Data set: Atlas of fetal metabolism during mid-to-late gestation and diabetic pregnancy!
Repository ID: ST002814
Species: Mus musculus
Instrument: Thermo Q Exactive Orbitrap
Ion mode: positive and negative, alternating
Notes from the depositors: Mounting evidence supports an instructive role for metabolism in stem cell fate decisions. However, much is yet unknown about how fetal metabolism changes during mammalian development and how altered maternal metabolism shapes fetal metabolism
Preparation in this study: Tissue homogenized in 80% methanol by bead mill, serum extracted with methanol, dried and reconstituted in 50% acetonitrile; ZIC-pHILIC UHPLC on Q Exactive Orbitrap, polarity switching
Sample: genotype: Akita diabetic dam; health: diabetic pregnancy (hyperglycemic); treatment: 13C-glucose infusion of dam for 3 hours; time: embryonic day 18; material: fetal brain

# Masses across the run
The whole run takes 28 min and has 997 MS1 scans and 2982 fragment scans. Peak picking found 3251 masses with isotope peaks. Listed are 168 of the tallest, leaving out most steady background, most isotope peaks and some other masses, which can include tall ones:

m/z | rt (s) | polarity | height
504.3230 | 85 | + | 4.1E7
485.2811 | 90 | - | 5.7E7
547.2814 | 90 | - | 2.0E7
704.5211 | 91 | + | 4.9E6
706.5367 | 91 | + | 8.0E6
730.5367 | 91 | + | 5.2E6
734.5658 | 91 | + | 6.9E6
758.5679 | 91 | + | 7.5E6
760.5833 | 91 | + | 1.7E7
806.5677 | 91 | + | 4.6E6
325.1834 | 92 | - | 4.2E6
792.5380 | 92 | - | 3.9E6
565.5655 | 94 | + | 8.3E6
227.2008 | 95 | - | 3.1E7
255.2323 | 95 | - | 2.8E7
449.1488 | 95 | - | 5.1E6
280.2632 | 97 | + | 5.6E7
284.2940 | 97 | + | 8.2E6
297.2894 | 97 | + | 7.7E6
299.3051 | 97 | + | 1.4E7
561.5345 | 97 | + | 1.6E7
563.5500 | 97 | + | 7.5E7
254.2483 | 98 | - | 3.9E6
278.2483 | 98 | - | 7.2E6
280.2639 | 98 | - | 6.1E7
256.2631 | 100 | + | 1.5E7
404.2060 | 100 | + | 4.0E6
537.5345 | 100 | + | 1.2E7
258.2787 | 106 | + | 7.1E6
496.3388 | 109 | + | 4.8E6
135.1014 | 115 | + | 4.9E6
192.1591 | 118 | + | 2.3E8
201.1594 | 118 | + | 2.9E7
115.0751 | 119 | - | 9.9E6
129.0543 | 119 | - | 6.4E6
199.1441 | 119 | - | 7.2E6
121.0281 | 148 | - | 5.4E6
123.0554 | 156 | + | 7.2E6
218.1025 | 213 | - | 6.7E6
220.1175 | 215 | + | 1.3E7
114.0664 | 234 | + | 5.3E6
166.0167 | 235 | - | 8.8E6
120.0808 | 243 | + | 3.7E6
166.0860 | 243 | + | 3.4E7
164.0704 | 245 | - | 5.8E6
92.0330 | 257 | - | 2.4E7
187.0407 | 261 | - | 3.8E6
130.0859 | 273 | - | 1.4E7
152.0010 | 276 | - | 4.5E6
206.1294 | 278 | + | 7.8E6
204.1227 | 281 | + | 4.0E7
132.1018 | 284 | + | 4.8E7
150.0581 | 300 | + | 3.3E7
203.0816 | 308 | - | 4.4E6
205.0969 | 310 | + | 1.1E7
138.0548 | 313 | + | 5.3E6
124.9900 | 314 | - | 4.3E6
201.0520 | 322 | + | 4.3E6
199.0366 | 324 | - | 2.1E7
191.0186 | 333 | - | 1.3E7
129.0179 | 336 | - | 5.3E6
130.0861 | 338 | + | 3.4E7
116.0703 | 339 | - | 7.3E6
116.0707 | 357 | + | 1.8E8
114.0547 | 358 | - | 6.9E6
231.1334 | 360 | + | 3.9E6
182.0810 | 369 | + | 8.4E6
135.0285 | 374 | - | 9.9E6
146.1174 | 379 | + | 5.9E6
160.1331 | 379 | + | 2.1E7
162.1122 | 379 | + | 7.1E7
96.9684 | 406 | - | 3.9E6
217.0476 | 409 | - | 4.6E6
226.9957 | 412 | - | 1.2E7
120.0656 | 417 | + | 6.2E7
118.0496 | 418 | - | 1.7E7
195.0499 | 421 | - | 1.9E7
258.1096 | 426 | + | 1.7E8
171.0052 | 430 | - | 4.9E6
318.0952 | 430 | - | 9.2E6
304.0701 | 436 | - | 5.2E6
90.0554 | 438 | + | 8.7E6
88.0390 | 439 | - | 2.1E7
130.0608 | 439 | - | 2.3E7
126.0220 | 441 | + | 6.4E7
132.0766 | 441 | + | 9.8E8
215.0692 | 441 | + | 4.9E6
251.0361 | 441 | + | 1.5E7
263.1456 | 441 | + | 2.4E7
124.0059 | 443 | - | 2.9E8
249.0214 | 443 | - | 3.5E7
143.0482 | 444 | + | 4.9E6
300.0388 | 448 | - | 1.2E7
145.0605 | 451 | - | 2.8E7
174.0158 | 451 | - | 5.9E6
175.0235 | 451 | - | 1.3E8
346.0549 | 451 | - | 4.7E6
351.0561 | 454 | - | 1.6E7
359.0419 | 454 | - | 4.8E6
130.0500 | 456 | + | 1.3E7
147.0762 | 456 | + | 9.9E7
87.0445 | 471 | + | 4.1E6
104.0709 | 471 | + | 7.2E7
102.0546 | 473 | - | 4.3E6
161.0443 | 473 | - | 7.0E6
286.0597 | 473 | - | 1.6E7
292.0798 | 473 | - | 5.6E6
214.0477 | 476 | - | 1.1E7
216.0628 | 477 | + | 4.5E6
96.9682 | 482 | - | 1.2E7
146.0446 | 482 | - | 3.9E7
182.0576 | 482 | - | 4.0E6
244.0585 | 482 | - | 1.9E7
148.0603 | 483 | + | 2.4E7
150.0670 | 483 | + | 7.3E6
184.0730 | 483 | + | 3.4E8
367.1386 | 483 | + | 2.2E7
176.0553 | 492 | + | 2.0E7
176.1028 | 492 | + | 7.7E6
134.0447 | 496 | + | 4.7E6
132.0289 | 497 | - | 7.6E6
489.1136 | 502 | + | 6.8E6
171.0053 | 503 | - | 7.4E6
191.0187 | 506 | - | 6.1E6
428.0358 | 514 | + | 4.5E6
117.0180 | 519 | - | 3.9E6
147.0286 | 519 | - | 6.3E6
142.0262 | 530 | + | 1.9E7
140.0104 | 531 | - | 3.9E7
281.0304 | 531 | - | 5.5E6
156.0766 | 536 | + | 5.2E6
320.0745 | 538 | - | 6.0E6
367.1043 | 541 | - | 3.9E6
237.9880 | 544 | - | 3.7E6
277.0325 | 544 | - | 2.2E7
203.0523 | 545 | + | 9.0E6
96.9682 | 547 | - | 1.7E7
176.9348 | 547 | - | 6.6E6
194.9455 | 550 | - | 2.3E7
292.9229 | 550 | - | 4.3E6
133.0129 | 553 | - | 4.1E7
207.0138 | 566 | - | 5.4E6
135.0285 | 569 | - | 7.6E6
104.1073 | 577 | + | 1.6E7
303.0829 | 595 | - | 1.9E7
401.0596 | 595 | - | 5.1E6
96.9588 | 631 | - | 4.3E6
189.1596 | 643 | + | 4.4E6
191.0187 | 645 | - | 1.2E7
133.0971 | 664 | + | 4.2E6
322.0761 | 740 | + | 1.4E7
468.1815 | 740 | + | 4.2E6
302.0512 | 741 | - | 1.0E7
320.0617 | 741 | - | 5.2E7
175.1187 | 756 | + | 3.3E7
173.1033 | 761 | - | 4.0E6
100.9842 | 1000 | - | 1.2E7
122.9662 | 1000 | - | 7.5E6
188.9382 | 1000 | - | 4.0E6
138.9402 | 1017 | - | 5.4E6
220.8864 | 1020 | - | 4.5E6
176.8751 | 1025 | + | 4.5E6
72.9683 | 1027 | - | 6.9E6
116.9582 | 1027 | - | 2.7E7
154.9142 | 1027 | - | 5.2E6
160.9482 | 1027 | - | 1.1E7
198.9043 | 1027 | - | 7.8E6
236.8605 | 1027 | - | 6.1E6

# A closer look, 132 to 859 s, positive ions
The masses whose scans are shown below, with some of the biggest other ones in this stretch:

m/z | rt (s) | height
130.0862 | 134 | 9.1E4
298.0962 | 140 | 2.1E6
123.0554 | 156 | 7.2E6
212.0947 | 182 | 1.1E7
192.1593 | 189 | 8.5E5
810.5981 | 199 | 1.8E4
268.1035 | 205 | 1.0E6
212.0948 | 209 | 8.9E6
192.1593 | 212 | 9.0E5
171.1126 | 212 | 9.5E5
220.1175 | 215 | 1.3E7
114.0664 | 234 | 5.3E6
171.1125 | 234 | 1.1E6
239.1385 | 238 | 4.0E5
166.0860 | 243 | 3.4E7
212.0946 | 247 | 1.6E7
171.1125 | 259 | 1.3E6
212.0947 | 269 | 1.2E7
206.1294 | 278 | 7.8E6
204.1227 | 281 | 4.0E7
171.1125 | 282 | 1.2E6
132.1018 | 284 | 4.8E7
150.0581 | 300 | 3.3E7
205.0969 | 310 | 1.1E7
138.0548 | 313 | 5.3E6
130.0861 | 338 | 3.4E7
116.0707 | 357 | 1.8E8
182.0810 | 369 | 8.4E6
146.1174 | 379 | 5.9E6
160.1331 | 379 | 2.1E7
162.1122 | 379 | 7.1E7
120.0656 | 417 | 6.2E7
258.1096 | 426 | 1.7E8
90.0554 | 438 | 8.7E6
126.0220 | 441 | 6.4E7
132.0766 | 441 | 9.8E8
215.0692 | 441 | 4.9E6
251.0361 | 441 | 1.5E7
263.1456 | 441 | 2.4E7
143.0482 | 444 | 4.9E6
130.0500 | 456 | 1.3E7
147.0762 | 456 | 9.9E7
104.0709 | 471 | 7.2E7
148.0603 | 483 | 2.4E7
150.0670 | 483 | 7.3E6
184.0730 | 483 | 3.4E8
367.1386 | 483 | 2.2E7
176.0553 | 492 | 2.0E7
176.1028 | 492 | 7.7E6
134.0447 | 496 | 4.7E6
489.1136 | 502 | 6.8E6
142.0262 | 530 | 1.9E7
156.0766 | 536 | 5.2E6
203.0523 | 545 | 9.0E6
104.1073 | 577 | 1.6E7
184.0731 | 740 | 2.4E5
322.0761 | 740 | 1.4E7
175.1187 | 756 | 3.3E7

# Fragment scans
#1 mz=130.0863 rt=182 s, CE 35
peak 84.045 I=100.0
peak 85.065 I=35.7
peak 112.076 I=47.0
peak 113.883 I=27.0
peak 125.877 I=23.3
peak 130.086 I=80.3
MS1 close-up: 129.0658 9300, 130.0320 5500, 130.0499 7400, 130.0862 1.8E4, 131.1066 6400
Ion formula C6H12NO2+; adduct and structure open.
Ranked candidates for C6H11NO2 [M+H]+:
- 0.06 5-(2-hydroxyethyl)pyrrolidin-2-one, O=C1CCC(CCO)N1
- 0.05 5-propan-2-yl-4H-1,2-oxazol-5-ol, CC(C)C1(O)CC=NO1
- 0.89 something else
Peaks:
- 84.045 = C4H6NO+ (C2H6O lost)
- 85.065 = C5H9O+ (CH3NO lost)
- 112.076 = C6H10NO+ (H2O lost)
- 130.086 = C6H12NO2+ (precursor)

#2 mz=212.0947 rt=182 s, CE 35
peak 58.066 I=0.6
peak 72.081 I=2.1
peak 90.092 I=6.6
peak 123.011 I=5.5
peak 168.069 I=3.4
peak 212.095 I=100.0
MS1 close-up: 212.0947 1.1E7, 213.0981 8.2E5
Ion formula C7H18NO4S+; adduct and structure open. Class: Organic sulfonic acids and derivatives.
Peaks:
- 58.066 = C3H8N+
- 72.081 = C4H10N+
- 90.092 = C4H12NO+
- 123.011 = C3H7O3S+ (C4H11NO lost)
- 168.069 = C5H14NO3S+ (C2H4O lost)
- 212.095 = C7H18NO4S+ (precursor)

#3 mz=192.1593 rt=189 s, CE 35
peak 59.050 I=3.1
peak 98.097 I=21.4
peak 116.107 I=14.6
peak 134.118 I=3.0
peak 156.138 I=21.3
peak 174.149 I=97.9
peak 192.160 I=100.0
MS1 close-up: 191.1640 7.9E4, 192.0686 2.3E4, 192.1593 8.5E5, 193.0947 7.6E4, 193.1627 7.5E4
Neutral formula C9H21NO3 ([M+H]+); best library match Triisopropanolamine, SMILES CC(O)CN(CC(C)O)CC(C)O.
Peaks:
- 59.050 = C3H7O+
- 98.097 = C6H12N+
- 116.107 = C6H14NO+ (C3H8O2 lost)
- 156.138 = C9H18NO+ (2 H2O lost)
- 174.149 = C9H20NO2+ (H2O lost)
- 192.160 = C9H22NO3+ (precursor)

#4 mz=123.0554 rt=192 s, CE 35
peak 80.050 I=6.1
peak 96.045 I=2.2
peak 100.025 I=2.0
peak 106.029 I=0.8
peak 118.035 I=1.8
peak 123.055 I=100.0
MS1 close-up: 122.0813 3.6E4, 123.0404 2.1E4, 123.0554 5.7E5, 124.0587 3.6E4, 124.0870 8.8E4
Nicotinamide, NC(=O)c1cccnc1; C6H6N2O, [M+H]+. No standard was run. Class: Pyridines and derivatives.
Ranked candidates for C6H6N2O [M+H]+:
- 0.90 Nicotinamide, NC(=O)c1cccnc1
- 0.04 Isonicotinamide, NC(=O)c1ccncc1
- 0.06 something else
Peaks:
- 80.050 = C5H6N+ (HNCO lost)
- 96.045 = C5H6NO+ (HCN lost)
- 106.029 = C6H4NO+ (NH3 lost)
- 123.055 = C6H7N2O+ (precursor)

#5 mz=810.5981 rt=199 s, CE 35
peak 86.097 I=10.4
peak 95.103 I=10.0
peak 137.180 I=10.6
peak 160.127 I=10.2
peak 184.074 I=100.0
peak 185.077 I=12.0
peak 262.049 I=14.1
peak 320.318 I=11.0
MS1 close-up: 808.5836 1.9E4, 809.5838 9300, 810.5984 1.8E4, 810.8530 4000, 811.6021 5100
phosphatidylcholine; PC 38:4; C46H84NO8P; [M+H]+.
Peaks:
- 86.097 = C5H12N+
- 184.074 = C5H15NO4P+

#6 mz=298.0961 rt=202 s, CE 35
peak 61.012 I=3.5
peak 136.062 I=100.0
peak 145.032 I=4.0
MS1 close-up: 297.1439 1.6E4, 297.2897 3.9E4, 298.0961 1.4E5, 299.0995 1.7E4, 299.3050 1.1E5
Level 2: 5'-methylthioadenosine | C11H15N5O3S | [M+H]+ | CSCC1OC(n2cnc3c(N)ncnc32)C(O)C1O. Belongs to Nucleosides, nucleotides, and analogues > 5-deoxyribonucleosides.
Peaks:
- 61.012 = C2H5S+
- 136.062 = C5H6N5+ protonated adenine
- 145.032 = C6H9O2S+

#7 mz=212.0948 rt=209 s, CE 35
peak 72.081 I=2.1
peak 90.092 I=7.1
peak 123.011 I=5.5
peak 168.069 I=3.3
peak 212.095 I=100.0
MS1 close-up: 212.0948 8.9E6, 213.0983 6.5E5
Ion formula C7H18NO4S+; adduct and structure open. Class: Organic sulfonic acids and derivatives.
Peaks:
- 72.081 = C4H10N+
- 90.092 = C4H12NO+
- 123.011 = C3H7O3S+ (C4H11NO lost)
- 168.069 = C5H14NO3S+ (C2H4O lost)
- 212.095 = C7H18NO4S+ (precursor)

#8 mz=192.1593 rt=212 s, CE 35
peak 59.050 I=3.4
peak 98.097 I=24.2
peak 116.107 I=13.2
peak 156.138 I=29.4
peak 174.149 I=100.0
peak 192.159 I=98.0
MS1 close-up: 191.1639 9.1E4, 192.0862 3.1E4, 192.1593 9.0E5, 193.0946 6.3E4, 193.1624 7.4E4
[M+H]+, C9H21NO3, CC(O)CN(CC(C)O)CC(C)O, Triisopropanolamine [level 2] A positional isomer or stereoisomer could give the same spectrum.
Peaks:
- 59.050 = C3H7O+
- 98.097 = C6H12N+
- 116.107 = C6H14NO+ (C3H8O2 lost)
- 156.138 = C9H18NO+ (2 H2O lost)
- 174.149 = C9H20NO2+ (H2O lost)
- 192.159 = C9H22NO3+ (precursor)

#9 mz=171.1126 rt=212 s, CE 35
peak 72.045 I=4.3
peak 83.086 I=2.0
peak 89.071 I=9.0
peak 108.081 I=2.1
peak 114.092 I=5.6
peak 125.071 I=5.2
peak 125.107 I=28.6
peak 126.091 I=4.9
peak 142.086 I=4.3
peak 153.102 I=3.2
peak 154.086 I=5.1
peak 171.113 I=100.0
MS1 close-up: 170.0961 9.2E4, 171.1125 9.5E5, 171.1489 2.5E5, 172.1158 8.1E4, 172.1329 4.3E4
Ion formula C8H15N2O2+; adduct and structure open.
Ranked candidates for C8H14N2O2 [M+H]+:
- 0.10 1,5-diazecane-2,6-dione, O=C1CCCCNC(=O)CCN1
- 0.90 something else
Peaks:
- 72.045 = C3H6NO+ (C5H9NO lost)
- 83.086 = C6H11+ (C2H4N2O2 lost)
- 89.071 = C3H9N2O+ (C5H6O lost)
- 108.081 = C7H10N+ (CH5NO2 lost)
- 114.092 = C6H12NO+ (C2H3NO lost)
- 125.071 = C6H9N2O+ (C2H6O lost)
- 125.107 = C7H13N2+ (CH2O2 lost)
- 126.091 = C7H12NO+ (CH3NO lost)
- 142.086 = C7H12NO2+ (CH3N lost)
- 153.102 = C8H13N2O+ (H2O lost)
- 154.086 = C8H12NO2+ (NH3 lost)
- 171.113 = C8H15N2O2+ (precursor)

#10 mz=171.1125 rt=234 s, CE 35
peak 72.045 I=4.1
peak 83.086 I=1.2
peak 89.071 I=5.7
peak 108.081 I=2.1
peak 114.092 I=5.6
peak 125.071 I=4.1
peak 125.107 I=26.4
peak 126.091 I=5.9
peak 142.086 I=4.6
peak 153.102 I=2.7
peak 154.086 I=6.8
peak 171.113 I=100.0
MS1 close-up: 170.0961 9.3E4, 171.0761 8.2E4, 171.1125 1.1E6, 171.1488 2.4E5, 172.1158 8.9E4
Ion formula C8H15N2O2+; adduct and structure open.
Ranked candidates for C8H14N2O2 [M+H]+:
- 0.10 1,5-diazecane-2,6-dione, O=C1CCCCNC(=O)CCN1
- 0.90 something else
Peaks:
- 72.045 = C3H6NO+ (C5H9NO lost)
- 83.086 = C6H11+ (C2H4N2O2 lost)
- 89.071 = C3H9N2O+ (C5H6O lost)
- 108.081 = C7H10N+ (CH5NO2 lost)
- 114.092 = C6H12NO+ (C2H3NO lost)
- 125.071 = C6H9N2O+ (C2H6O lost)
- 125.107 = C7H13N2+ (CH2O2 lost)
- 126.091 = C7H12NO+ (CH3NO lost)
- 142.086 = C7H12NO2+ (CH3N lost)
- 153.102 = C8H13N2O+ (H2O lost)
- 154.086 = C8H12NO2+ (NH3 lost)
- 171.113 = C8H15N2O2+ (precursor)

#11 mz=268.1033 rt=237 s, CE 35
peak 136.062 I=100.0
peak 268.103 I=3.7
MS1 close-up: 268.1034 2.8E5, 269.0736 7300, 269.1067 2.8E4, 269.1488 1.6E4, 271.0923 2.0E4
Ion formula C10H14N5O4+; adduct and structure open.
Ranked candidates for C10H13N5O4 [M+H]+:
- 0.27 Adenosine, Nc1ncnc2c1ncn2C1OC(CO)C(O)C1O
- 0.04 2-(hydroxymethyl)-5-(2-imino-1H-purin-9-yl)oxolane-3,4-diol, N=c1nc2c(c[nH]1)ncn2C1OC(CO)C(O)C1O
- 0.04 2-(6-aminopurin-9-yl)-5-methoxyoxolane-3,4-diol, COC1OC(n2cnc3c(N)ncnc32)C(O)C1O
- 0.65 something else
Peaks:
- 136.062 = C5H6N5+
- 268.103 = C10H14N5O4+ (precursor)

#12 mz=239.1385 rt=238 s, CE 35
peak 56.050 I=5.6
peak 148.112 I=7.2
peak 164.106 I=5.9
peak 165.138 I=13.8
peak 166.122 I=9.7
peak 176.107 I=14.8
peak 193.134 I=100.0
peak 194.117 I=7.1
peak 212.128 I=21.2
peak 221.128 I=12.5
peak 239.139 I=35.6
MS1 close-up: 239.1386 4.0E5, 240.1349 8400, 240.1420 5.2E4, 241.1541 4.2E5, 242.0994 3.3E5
Ion formula C12H19N2O3+; adduct and structure open. Class: Carboxylic acids and derivatives.
Ranked candidates for C12H18N2O3 [M+H]+:
- 0.04 O=C(O)C1C2CNCC(C2)C2CCCC(=O)N21
- 0.04 2-amino-6-(2-formyl-5-methylpyrrol-1-yl)hexanoic acid, Cc1ccc(C=O)n1CCCCC(N)C(=O)O (in silico)
- 0.03 O=C(O)C1CC2(CN1)CC1(CCCC1)NC2=O
- 0.89 something else
Peaks:
- 56.050 = C3H6N+
- 148.112 = C10H14N+ (C2H5NO3 lost)
- 165.138 = C10H17N2+ (C2H2O3 lost)
- 166.122 = C10H16NO+ (C2H3NO2 lost)
- 176.107 = C11H14NO+ (CH5NO2 lost)
- 193.134 = C11H17N2O+ (CH2O2 lost)
- 194.117 = C11H16NO2+ (CH3NO lost)
- 212.128 = C11H18NO3+ (HCN lost)
- 221.128 = C12H17N2O2+ (H2O lost)
- 239.139 = C12H19N2O3+ (precursor)

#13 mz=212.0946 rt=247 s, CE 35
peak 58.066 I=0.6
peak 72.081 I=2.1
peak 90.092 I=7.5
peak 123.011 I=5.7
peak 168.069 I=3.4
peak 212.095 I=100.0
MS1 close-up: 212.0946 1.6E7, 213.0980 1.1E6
Ion formula C7H18NO4S+; adduct and structure open. Class: Organic sulfonic acids and derivatives.
Peaks:
- 58.066 = C3H8N+
- 72.081 = C4H10N+
- 90.092 = C4H12NO+
- 123.011 = C3H7O3S+ (C4H11NO lost)
- 168.069 = C5H14NO3S+ (C2H4O lost)
- 212.095 = C7H18NO4S+ (precursor)

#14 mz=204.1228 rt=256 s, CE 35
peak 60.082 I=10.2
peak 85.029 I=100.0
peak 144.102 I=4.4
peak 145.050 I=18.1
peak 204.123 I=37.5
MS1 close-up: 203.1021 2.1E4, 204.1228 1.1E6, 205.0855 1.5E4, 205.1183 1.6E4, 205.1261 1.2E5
Ion formula C9H18NO4+; adduct and structure open. Class: Carboxylic acids and derivatives.
Peaks:
- 60.082 = C3H10N+
- 85.029 = C4H5O2+
- 144.102 = C7H14NO2+ (C2H4O2 lost)
- 145.050 = C6H9O4+ (C3H9N lost)
- 204.123 = C9H18NO4+ (precursor)

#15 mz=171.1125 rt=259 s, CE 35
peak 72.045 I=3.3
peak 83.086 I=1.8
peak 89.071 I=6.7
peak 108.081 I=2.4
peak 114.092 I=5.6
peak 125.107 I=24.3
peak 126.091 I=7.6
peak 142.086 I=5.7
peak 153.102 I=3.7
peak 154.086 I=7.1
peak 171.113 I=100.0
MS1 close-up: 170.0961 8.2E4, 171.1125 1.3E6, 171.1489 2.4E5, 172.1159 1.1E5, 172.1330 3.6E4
Ion formula C8H15N2O2+; adduct and structure open.
Ranked candidates for C8H14N2O2 [M+H]+:
- 0.10 1,5-diazecane-2,6-dione, O=C1CCCCNC(=O)CCN1
- 0.90 something else
Peaks:
- 72.045 = C3H6NO+ (C5H9NO lost)
- 83.086 = C6H11+ (C2H4N2O2 lost)
- 89.071 = C3H9N2O+ (C5H6O lost)
- 108.081 = C7H10N+ (CH5NO2 lost)
- 114.092 = C6H12NO+ (C2H3NO lost)
- 125.107 = C7H13N2+ (CH2O2 lost)
- 126.091 = C7H12NO+ (CH3NO lost)
- 142.086 = C7H12NO2+ (CH3N lost)
- 153.102 = C8H13N2O+ (H2O lost)
- 154.086 = C8H12NO2+ (NH3 lost)
- 171.113 = C8H15N2O2+ (precursor)

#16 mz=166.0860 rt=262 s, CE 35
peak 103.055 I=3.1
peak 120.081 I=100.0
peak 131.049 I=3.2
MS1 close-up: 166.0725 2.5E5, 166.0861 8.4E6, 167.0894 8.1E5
[M+H]+ of Phenylalanine (C9H11NO2); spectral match. OC(=O)C(N)Cc1ccccc1. Class: Organic acids and derivatives > Carboxylic acids and derivatives.
Peaks:
- 103.055 = C8H7+ (CH5NO2 lost)
- 120.081 = C8H10N+ (CH2O2 lost)
- 131.049 = C9H7O+ (H2O + NH3 lost)

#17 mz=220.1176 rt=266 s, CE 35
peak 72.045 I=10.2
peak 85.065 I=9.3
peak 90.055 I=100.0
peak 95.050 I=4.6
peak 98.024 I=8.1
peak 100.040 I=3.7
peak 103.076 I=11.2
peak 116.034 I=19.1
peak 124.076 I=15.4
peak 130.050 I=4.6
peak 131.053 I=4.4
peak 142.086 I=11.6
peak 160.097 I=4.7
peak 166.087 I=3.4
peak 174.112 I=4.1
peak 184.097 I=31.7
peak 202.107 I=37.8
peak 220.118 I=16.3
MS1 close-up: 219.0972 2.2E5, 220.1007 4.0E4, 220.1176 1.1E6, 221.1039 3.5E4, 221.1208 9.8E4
C9H17NO5, seen as [M+H]+. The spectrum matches pantothenic acid, CC(C)(CO)C(O)C(=O)NCCC(=O)O (MSI level 2). Class: Organic oxygen compounds / Organooxygen compounds.
Peaks:
- 72.045 = C3H6NO+
- 85.065 = C5H9O+
- 90.055 = C3H8NO2+
- 95.050 = C6H7O+
- 98.024 = C4H4NO2+
- 100.040 = C4H6NO2+
- 103.076 = C5H11O2+ (piece *C(O)C(C)(C)CO)
- 116.034 = C4H6NO3+ (piece *C(=O)NCCC(=O)O)
- 124.076 = C7H10NO+
- 142.086 = C7H12NO2+ (C2H6O3 lost)
- 160.097 = C7H14NO3+ (piece *CNC(=O)C(O)C(C)(C)CO)
- 166.087 = C9H12NO2+ (3 H2O lost)
- 174.112 = C8H16NO3+ (CH2O2 lost)
- 184.097 = C9H14NO3+ (2 H2O lost)
- 202.107 = C9H16NO4+ (H2O lost)
- 220.118 = C9H18NO5+ (precursor)

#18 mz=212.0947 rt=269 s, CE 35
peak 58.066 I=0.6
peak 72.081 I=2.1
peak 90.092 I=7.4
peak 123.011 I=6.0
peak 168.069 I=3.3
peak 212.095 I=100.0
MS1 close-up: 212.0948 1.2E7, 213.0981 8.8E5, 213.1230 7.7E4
Ion formula C7H18NO4S+; adduct and structure open. Class: Organic sulfonic acids and derivatives.
Peaks:
- 58.066 = C3H8N+
- 72.081 = C4H10N+
- 90.092 = C4H12NO+
- 123.011 = C3H7O3S+ (C4H11NO lost)
- 168.069 = C5H14NO3S+ (C2H4O lost)
- 212.095 = C7H18NO4S+ (precursor)

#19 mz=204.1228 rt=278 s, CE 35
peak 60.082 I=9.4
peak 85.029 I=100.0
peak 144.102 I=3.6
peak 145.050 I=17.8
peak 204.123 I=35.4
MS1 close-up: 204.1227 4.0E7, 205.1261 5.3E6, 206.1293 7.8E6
Ion formula C9H18NO4+; adduct and structure open. Class: Carboxylic acids and derivatives.
Peaks:
- 60.082 = C3H10N+
- 85.029 = C4H5O2+
- 145.050 = C6H9O4+ (C3H9N lost)
- 204.123 = C9H18NO4+ (precursor)

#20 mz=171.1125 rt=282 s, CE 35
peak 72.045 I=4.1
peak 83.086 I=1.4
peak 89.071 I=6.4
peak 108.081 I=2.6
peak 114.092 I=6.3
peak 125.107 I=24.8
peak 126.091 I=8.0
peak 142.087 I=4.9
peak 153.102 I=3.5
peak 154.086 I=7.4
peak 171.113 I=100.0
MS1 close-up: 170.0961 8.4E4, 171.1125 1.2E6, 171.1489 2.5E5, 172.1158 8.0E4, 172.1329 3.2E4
Ion formula C8H15N2O2+; adduct and structure open.
Ranked candidates for C8H14N2O2 [M+H]+:
- 0.10 1,5-diazecane-2,6-dione, O=C1CCCCNC(=O)CCN1
- 0.90 something else
Peaks:
- 72.045 = C3H6NO+ (C5H9NO lost)
- 83.086 = C6H11+ (C2H4N2O2 lost)
- 89.071 = C3H9N2O+ (C5H6O lost)
- 108.081 = C7H10N+ (CH5NO2 lost)
- 114.092 = C6H12NO+ (C2H3NO lost)
- 125.107 = C7H13N2+ (CH2O2 lost)
- 126.091 = C7H12NO+ (CH3NO lost)
- 142.087 = C7H12NO2+ (CH3N lost)
- 153.102 = C8H13N2O+ (H2O lost)
- 154.086 = C8H12NO2+ (NH3 lost)
- 171.113 = C8H15N2O2+ (precursor)

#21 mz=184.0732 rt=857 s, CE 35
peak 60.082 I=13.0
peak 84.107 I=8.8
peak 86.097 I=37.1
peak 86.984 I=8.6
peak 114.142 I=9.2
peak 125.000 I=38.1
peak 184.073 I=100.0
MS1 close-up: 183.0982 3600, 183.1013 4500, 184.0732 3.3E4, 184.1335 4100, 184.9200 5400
Ion formula C5H15NO4P+; adduct and structure open. A better scan would help confirm this.
Peaks:
- 60.082 = C3H10N+
- 86.097 = C5H12N+ (H3PO4 lost)
- 125.000 = C2H6O4P+ (C3H9N lost)
- 184.073 = C5H15NO4P+ (precursor)

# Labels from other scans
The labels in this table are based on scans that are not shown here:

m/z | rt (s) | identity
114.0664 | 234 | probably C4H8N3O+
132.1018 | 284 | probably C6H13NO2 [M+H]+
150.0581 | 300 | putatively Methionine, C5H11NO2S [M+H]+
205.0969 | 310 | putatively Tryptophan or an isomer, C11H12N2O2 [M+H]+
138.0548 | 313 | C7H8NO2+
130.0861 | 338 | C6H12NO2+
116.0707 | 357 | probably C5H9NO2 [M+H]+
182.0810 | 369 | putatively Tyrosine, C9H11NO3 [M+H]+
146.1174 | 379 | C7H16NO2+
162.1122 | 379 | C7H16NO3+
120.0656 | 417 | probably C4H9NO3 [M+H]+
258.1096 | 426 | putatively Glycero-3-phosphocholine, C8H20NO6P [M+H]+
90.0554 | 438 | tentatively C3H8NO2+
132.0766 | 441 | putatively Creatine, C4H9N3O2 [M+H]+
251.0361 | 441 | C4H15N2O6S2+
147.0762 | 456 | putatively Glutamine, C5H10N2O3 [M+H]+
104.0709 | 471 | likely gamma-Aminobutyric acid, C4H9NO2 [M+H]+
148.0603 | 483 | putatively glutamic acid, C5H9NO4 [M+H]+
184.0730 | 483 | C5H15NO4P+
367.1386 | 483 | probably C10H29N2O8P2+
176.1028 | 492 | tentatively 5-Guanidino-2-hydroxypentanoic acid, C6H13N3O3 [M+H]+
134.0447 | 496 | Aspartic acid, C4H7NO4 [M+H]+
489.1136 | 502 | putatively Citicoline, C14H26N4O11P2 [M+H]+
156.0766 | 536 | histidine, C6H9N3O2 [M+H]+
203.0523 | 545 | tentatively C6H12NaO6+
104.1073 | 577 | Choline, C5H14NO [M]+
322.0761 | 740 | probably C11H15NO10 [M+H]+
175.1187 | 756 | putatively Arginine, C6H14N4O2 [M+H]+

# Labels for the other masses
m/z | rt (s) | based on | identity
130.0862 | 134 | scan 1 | C6H12NO2+
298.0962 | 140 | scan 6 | putatively 5'-methylthioadenosine, C11H15N5O3S [M+H]+
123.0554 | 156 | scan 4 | Nicotinamide, C6H6N2O [M+H]+
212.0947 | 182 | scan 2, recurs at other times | C7H18NO4S+ (perhaps background, or a peak's tail)
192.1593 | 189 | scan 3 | putatively Triisopropanolamine, C9H21NO3 [M+H]+, usually a lab contaminant
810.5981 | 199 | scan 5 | PC 38:4, C46H84NO8P [M+H]+
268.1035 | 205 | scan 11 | C10H14N5O4+
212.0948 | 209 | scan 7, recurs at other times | C7H18NO4S+ (perhaps background, or a peak's tail)
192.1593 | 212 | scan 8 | putatively Triisopropanolamine, C9H21NO3 [M+H]+, usually a lab contaminant
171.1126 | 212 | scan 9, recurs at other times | C8H15N2O2+ (perhaps background, or a peak's tail)
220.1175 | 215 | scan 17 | putatively pantothenic acid, C9H17NO5 [M+H]+
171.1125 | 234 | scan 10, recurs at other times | C8H15N2O2+ (perhaps background, or a peak's tail)
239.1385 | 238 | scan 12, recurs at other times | C12H19N2O3+ (perhaps background, or a peak's tail)
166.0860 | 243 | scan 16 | putatively Phenylalanine, C9H11NO2 [M+H]+
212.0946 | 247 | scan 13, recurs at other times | C7H18NO4S+ (perhaps background, or a peak's tail)
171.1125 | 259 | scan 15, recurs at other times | C8H15N2O2+ (perhaps background, or a peak's tail)
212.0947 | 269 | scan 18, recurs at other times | C7H18NO4S+ (perhaps background, or a peak's tail)
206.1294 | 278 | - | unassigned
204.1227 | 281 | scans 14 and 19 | C9H18NO4+
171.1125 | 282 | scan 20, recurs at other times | C8H15N2O2+ (perhaps background, or a peak's tail)
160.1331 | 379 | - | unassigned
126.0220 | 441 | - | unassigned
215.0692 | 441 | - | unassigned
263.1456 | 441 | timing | probably [2M+H]+ of the molecule that gives 132.0766 (putatively Creatine)
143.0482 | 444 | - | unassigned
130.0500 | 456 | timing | probably [M+H-NH3]+ of the molecule that gives 147.0762 (putatively Glutamine)
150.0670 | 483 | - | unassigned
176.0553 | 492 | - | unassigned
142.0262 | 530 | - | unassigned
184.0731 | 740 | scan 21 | probably C5H15NO4P+

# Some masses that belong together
- At 441 s, 2 masses probably come from one molecule, putatively Creatine (C4H9N3O2): 132.0766 [M+H]+ and 263.1456 [2M+H]+.
- At 456 s, 2 masses probably come from one molecule, putatively Glutamine (C5H10N2O3): 147.0762 [M+H]+ and 130.0500 [M+H-NH3]+.